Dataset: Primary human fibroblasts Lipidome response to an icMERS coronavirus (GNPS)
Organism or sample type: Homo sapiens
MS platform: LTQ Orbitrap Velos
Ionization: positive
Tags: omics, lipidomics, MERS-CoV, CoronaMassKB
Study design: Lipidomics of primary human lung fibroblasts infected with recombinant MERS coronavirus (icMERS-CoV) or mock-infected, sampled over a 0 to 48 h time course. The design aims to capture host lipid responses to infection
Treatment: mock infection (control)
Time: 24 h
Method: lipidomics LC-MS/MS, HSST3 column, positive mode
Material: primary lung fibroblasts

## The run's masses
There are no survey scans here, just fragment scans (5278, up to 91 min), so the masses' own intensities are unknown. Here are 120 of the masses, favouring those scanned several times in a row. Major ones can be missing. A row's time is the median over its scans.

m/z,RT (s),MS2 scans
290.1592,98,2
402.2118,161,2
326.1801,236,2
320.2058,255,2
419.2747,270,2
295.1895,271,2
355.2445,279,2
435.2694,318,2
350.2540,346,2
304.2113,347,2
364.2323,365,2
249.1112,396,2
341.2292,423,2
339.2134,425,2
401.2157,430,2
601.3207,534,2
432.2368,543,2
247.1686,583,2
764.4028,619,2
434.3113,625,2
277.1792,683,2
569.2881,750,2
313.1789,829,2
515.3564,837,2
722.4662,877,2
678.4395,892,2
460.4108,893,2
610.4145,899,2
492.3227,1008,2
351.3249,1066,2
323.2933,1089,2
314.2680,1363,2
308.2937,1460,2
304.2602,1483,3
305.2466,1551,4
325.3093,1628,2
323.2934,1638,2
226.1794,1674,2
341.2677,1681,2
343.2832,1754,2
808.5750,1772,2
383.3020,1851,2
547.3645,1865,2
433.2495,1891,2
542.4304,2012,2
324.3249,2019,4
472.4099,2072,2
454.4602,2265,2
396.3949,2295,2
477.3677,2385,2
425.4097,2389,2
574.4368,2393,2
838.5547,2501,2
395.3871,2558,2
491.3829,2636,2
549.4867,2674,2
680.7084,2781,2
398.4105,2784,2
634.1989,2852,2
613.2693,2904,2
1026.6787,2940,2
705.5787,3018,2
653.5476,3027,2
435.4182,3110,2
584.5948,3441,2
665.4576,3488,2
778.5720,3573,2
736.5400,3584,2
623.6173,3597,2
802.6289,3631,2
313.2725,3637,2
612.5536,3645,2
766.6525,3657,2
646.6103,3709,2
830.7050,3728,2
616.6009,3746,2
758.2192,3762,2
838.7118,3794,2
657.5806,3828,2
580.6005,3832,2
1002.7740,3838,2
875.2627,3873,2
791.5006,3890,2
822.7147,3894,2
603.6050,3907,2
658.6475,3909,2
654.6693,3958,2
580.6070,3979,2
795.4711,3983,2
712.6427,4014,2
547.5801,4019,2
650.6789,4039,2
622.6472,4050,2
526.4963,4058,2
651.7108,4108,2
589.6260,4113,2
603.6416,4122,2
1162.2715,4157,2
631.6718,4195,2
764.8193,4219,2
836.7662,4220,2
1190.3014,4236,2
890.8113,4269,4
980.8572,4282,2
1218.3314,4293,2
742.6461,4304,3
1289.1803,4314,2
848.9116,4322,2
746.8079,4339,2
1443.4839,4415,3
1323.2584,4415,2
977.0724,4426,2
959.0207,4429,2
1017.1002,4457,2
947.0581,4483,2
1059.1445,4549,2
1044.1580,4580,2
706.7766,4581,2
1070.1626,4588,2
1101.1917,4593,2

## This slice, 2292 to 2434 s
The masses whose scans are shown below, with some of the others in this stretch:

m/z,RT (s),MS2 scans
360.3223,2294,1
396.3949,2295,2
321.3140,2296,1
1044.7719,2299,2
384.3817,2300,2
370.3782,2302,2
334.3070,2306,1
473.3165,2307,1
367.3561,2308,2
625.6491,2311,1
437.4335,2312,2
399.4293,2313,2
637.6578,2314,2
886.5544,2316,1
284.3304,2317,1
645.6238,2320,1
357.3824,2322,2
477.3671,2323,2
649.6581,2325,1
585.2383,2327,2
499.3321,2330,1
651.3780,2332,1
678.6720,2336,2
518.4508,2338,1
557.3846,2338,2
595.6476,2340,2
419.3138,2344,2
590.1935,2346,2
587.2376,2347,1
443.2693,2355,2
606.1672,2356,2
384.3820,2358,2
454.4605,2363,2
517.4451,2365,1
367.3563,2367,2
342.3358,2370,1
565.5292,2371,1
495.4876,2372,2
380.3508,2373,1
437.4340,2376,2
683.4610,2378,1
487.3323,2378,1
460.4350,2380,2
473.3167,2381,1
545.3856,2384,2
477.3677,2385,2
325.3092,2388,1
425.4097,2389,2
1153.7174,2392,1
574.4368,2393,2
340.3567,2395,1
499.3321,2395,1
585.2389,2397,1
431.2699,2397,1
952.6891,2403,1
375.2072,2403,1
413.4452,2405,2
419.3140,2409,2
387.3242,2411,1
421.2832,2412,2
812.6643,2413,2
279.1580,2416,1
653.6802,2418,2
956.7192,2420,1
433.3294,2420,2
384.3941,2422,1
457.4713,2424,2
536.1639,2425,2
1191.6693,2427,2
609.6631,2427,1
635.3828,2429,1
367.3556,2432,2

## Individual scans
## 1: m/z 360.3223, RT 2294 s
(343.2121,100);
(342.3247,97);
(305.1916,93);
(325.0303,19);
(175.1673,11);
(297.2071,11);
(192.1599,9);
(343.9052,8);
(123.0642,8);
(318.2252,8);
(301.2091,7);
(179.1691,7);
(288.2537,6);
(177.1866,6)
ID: Best ion formula, uncertain: C22H43NNaO+. Another ion of the same compound would help confirm this. Much of the strong signal is not assigned to this ion.

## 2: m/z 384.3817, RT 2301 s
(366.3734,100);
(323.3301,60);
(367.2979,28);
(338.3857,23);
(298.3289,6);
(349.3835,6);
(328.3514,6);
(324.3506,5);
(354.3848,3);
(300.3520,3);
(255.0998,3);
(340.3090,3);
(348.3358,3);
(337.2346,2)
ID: Ion formula C24H50NO2+; adduct and structure open. Confidence 0.98.
Ranked candidates for C24H49NO2 [M+H]+: 0.15 NAE 22:0, CCCCCCCCCCCCCCCCCCCCCC(=O)NCCO; 0.85 other
Peak assignments: m/z 366.3734 C24H48NO+ loss of H2O; m/z 323.3301 C22H43O+ loss of C2H7NO

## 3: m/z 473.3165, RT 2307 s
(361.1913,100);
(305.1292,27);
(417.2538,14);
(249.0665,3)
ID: Likely formula C29H45O3P ([M+H]+, ion C29H46O3P+). Confidence 0.76. Likely class: Benzene and substituted derivatives.
Peak assignments: m/z 417.2538 C25H38O3P+ loss of C4H8; m/z 361.1913 C21H30O3P+ loss of C8H16; m/z 305.1292 C17H22O3P+ loss of C12H24

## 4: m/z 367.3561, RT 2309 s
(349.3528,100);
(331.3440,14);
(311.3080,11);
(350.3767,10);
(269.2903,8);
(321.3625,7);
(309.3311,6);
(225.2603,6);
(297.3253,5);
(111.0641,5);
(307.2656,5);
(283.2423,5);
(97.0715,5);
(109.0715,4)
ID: Best ion formula, uncertain: C24H47O2+. Much of the strong signal is not assigned to this ion.

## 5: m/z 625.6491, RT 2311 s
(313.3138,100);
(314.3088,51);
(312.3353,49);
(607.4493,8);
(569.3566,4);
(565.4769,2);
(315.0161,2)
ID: Best ion formula, uncertain: C40H83N2O2+. The selected precursor is its M+2 isotope peak.

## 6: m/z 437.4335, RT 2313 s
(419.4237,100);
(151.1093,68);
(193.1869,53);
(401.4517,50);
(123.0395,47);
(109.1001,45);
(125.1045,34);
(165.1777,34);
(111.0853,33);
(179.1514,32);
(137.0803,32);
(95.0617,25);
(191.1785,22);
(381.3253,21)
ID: Best ion formula, uncertain: C29H57O2+. Much of the strong signal is not assigned to this ion.

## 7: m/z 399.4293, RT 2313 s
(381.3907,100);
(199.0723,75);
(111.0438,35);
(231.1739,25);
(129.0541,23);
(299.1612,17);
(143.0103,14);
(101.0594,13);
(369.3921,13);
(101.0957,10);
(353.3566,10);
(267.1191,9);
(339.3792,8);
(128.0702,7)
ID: By mass alone: 111.0438 C6H7O2+. Formula: undetermined. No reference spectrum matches.

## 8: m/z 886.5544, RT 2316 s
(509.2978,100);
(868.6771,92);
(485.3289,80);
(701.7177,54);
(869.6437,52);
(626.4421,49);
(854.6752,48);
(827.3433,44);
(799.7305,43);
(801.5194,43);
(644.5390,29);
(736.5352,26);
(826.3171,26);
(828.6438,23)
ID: Best ion formula, uncertain: C50H81NO10P+. Another ion of the same compound would help confirm this. Much of the strong signal is not assigned to this ion.

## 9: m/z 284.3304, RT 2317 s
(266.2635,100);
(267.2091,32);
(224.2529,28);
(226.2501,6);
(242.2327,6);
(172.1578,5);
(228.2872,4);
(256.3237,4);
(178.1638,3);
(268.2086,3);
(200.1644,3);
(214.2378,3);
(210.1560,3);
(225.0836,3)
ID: Best ion formula, uncertain: C19H42N+. Much of the strong signal is not assigned to this ion.

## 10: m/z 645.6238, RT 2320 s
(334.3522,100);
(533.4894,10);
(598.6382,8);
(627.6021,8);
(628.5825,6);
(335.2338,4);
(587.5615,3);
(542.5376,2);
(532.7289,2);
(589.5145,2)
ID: Ion formula C40H82N2NaO2+; adduct and structure open. Another ion of the same compound would help confirm this. Much of the strong signal is not assigned to this ion.

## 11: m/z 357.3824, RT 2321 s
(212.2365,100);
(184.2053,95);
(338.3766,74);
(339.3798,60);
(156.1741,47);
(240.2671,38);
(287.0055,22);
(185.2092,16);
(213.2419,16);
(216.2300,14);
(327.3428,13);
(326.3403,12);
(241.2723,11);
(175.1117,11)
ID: Losses from the precursor: CH5N to 326.3403. By mass alone: 156.1741 C10H22N+. Formula: undetermined. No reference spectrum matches.

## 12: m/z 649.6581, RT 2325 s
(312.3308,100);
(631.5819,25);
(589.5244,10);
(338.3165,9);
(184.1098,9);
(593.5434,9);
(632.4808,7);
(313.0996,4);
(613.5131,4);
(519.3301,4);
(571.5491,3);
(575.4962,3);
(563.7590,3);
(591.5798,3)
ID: Best ion formula, uncertain: C42H85N2O2+. Much of the strong signal is not assigned to this ion.

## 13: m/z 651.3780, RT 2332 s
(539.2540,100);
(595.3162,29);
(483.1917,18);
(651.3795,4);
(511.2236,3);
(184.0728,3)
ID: Losses from the precursor: C4H8 to 595.3162. Tentative formulas, best first: C39H56O6P+ 0.47; C28H59O16+ 0.46. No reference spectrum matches.

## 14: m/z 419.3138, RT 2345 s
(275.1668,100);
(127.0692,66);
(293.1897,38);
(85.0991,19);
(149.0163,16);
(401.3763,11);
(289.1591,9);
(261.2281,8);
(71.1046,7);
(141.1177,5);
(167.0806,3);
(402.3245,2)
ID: Ion formula C26H43O4+; adduct and structure open. A better scan would help confirm this. Much of the strong signal is not assigned to this ion.

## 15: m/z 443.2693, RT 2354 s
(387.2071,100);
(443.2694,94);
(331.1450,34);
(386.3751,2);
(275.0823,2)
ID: Losses from the precursor: C4H8 to 387.2071. Tentative formulas, best first: C28H40ClO2+ 0.18. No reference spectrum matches.

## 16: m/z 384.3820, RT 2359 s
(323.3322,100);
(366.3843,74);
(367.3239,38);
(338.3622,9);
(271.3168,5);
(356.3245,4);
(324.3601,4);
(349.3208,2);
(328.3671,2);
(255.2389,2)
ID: Best ion formula, uncertain: C24H50NO2+. A better scan would help confirm this.

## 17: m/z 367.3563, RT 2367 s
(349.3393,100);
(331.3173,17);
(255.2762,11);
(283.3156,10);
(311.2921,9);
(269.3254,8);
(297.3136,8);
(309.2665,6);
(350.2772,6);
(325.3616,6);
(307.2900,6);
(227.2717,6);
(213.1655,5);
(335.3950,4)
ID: Best ion formula, uncertain: C24H47O2+. Much of the strong signal is not assigned to this ion.

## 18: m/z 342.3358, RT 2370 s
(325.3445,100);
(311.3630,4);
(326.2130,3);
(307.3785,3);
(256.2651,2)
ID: Best ion formula, uncertain: C21H44NO2+. Much of the strong signal is not assigned to this ion.

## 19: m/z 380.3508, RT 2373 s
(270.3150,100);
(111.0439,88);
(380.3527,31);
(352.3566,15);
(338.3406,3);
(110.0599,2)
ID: Ion formula C24H46NO2+; adduct and structure open. Confidence 0.98.
Peak assignments: m/z 380.3527 C24H46NO2+ (precursor); m/z 352.3566 C23H46NO+ loss of CO; m/z 270.3150 C18H40N+ loss of C6H6O2; m/z 111.0439 C6H7O2+

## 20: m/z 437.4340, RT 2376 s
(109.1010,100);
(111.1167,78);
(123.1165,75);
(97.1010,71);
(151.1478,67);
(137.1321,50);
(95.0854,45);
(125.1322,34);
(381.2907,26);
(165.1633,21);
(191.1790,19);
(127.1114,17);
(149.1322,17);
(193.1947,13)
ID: Likely formula C29H56O2 ([M+H]+, ion C29H57O2+). Confidence 0.86.
Peak assignments: m/z 193.1947 C14H25+; m/z 191.1790 C14H23+; m/z 165.1633 C12H21+; m/z 151.1478 C11H19+; m/z 149.1322 C11H17+; m/z 137.1321 C10H17+; m/z 127.1114 C8H15O+; m/z 125.1322 C9H17+; m/z 123.1165 C9H15+; m/z 111.1167 C8H15+; m/z 109.1010 C8H13+; m/z 97.1010 C7H13+; m/z 95.0854 C7H11+

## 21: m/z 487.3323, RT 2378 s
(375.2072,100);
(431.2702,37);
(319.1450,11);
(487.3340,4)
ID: Likely formula C30H47O3P ([M+H]+, ion C30H48O3P+). Confidence 0.97. Likely class: Benzene and substituted derivatives.
Ranked candidates for C30H47O3P [M+H]+: 0.08 CCP(=O)(Oc1ccc(C(C)(C)C)cc1C(C)(C)C)Oc1ccc(C(C)(C)C)cc1C(C)(C)C (in silico); 0.06 bis(2,4-ditert-butyl-6-methylphenyl) hydrogen phosphite, Cc1cc(C(C)(C)C)cc(C(C)(C)C)c1OP(O)Oc1c(C)cc(C(C)(C)C)cc1C(C)(C)C; 0.04 bis(2,4-ditert-butylphenyl) ethyl phosphite, CCOP(Oc1ccc(C(C)(C)C)cc1C(C)(C)C)Oc1ccc(C(C)(C)C)cc1C(C)(C)C; 0.04 bis(2,6-ditert-butyl-4-methylphenyl) hydrogen phosphite, Cc1cc(C(C)(C)C)c(OP(O)Oc2c(C(C)(C)C)cc(C)cc2C(C)(C)C)c(C(C)(C)C)c1; 0.78 other
Peak assignments: m/z 487.3340 C30H48O3P+ (precursor); m/z 431.2702 C26H40O3P+ loss of C4H8; m/z 375.2072 C22H32O3P+ loss of C8H16; m/z 319.1450 C18H24O3P+ loss of C12H24

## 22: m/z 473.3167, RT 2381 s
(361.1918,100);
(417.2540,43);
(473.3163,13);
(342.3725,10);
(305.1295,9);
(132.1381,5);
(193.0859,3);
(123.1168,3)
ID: Best ion formula, uncertain: C29H46O3P+. Confidence 0.72. Likely class: Benzene and substituted derivatives.
Peak assignments: m/z 473.3163 C29H46O3P+ (precursor); m/z 417.2540 C25H38O3P+ loss of C4H8; m/z 361.1918 C21H30O3P+ loss of C8H16; m/z 305.1295 C17H22O3P+ loss of C12H24

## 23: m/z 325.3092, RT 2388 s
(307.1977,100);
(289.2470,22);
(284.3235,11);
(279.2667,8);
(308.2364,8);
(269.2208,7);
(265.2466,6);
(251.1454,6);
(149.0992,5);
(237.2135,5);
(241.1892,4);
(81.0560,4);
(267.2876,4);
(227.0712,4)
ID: Best ion formula, uncertain: C21H41O2+. A better scan would help confirm this.

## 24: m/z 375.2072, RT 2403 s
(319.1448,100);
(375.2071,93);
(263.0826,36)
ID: Losses from the precursor: C4H8 to 319.1448. Tentative formulas, best first: C23H32ClO2+ 0.28. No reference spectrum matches.

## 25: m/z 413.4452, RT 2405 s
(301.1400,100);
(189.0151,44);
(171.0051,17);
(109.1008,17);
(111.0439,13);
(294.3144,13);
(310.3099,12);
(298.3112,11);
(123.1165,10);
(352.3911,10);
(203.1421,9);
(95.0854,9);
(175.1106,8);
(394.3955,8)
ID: By mass alone: 123.1165 C9H15+, 111.0439 C6H7O2+, 109.1008 C8H13+, 95.0854 C7H11+. Formula: undetermined. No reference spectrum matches.

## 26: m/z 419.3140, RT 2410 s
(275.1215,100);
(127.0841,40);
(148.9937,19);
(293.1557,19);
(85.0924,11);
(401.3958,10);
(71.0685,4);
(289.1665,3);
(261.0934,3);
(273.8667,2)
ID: Ion formula C26H43O4+; adduct and structure open. A better scan would help confirm this. Much of the strong signal is not assigned to this ion.

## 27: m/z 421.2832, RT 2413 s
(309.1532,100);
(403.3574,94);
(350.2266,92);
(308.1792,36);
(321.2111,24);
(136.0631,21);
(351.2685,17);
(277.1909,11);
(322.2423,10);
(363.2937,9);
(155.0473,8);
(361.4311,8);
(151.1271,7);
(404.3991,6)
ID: Best ion formula, uncertain: C27H37N2O2+.

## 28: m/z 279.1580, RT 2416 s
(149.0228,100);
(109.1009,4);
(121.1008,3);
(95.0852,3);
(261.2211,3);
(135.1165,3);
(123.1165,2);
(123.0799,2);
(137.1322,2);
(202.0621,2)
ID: Likely formula C16H22O4 ([M+H]+, ion C16H23O4+). Confidence 0.96. Likely class: Benzene and substituted derivatives.
Peak assignments: m/z 149.0228 C8H5O3+ loss of C8H18O

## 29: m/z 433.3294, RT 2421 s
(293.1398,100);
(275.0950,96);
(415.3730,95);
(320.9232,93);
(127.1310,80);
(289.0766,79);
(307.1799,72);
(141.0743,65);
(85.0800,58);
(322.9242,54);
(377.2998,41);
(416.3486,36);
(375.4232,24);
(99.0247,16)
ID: Best ion formula, uncertain: C27H45O4+. Much of the strong signal is not assigned to this ion.

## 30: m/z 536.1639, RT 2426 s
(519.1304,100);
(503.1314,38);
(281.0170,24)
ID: Likely siloxane background ion. A better scan would help confirm this. Confidence 0.93.

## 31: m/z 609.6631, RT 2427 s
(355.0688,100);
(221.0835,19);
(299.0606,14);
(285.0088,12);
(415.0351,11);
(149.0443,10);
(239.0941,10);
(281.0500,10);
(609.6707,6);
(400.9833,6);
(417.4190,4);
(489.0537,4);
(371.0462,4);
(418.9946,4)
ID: Likely siloxane background ion. Confidence 0.95.

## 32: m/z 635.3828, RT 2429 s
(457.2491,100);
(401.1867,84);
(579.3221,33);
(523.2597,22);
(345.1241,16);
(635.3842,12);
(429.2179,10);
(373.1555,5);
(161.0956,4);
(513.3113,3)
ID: Losses from the precursor: C4H8 to 579.3221. Tentative formulas, best first: C39H56O5P+ 0.39. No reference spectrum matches.

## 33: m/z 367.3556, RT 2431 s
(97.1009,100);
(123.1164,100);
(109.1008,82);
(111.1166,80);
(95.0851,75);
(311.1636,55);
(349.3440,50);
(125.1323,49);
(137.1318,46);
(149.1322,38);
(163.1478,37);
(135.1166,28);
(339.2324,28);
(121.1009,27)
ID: Tentatively the lipid FA 24:1 (C24H46O2, [M+H]+). Confidence 0.63.
Peak assignments: m/z 349.3440 C24H45O+ loss of H2O; m/z 163.1478 C12H19+; m/z 149.1322 C11H17+; m/z 137.1318 C10H17+; m/z 135.1166 C10H15+; m/z 125.1323 C9H17+; m/z 123.1164 C9H15+; m/z 121.1009 C9H13+; m/z 111.1166 C8H15+; m/z 109.1008 C8H13+; m/z 97.1009 C7H13+; m/z 95.0851 C7H11+

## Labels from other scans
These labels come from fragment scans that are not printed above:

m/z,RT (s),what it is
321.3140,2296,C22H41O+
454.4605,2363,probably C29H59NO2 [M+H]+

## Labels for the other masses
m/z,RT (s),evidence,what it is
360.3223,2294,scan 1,tentatively C22H43NNaO+ (the spectrum may be mixed)
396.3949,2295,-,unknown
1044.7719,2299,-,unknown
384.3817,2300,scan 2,C24H50NO2+
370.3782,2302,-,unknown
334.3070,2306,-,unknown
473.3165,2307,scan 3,probably C29H45O3P [M+H]+
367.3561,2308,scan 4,tentatively C24H47O2+ (the spectrum may be mixed)
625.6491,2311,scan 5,perhaps an isotope peak of C40H83N2O2+
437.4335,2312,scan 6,tentatively C29H57O2+ (the spectrum may be mixed)
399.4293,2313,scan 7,unknown
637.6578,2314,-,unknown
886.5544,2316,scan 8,tentatively C50H81NO10P+ (the spectrum may be mixed)
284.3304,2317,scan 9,tentatively C19H42N+ (the spectrum may be mixed)
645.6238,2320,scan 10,probably C40H82N2NaO2+ (the spectrum may be mixed)
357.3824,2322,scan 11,unknown
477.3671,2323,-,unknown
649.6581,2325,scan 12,tentatively C42H85N2O2+ (the spectrum may be mixed)
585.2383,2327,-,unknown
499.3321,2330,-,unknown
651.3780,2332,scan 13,unknown
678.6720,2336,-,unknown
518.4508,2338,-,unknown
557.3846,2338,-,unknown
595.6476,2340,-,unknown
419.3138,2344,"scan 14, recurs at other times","probably C26H43O4+ (the spectrum may be mixed) (perhaps background, or a peak's tail)"
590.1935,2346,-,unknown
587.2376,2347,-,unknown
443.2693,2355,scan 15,unknown
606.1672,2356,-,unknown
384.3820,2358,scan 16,tentatively C24H50NO2+
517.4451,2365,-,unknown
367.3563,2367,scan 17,tentatively C24H47O2+ (the spectrum may be mixed)
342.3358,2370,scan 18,tentatively C21H44NO2+ (the spectrum may be mixed)
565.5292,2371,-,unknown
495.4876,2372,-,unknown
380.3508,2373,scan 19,C24H46NO2+
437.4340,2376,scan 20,probably C29H56O2 [M+H]+
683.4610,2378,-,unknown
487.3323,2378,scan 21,probably C30H47O3P [M+H]+
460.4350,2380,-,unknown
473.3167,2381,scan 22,tentatively C29H46O3P+
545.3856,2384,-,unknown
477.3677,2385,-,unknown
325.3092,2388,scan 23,tentatively C21H41O2+
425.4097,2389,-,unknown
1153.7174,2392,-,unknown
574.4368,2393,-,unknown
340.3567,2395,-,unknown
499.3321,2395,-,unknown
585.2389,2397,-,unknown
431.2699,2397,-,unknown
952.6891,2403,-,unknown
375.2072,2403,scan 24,unknown
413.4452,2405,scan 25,unknown
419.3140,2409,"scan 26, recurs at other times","probably C26H43O4+ (the spectrum may be mixed) (perhaps background, or a peak's tail)"
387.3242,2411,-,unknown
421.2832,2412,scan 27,tentatively C27H37N2O2+
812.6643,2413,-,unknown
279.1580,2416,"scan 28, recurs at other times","probably C16H22O4 [M+H]+ (perhaps background, or a peak's tail)"
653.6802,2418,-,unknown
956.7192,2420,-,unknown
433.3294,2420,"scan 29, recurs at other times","tentatively C27H45O4+ (the spectrum may be mixed) (perhaps background, or a peak's tail)"
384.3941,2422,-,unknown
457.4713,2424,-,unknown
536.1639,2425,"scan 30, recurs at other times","probably a siloxane background ion (perhaps background, or a peak's tail)"
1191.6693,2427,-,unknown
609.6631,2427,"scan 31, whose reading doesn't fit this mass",unknown
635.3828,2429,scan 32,unknown
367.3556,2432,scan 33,"tentatively FA 24:1, C24H46O2 [M+H]+"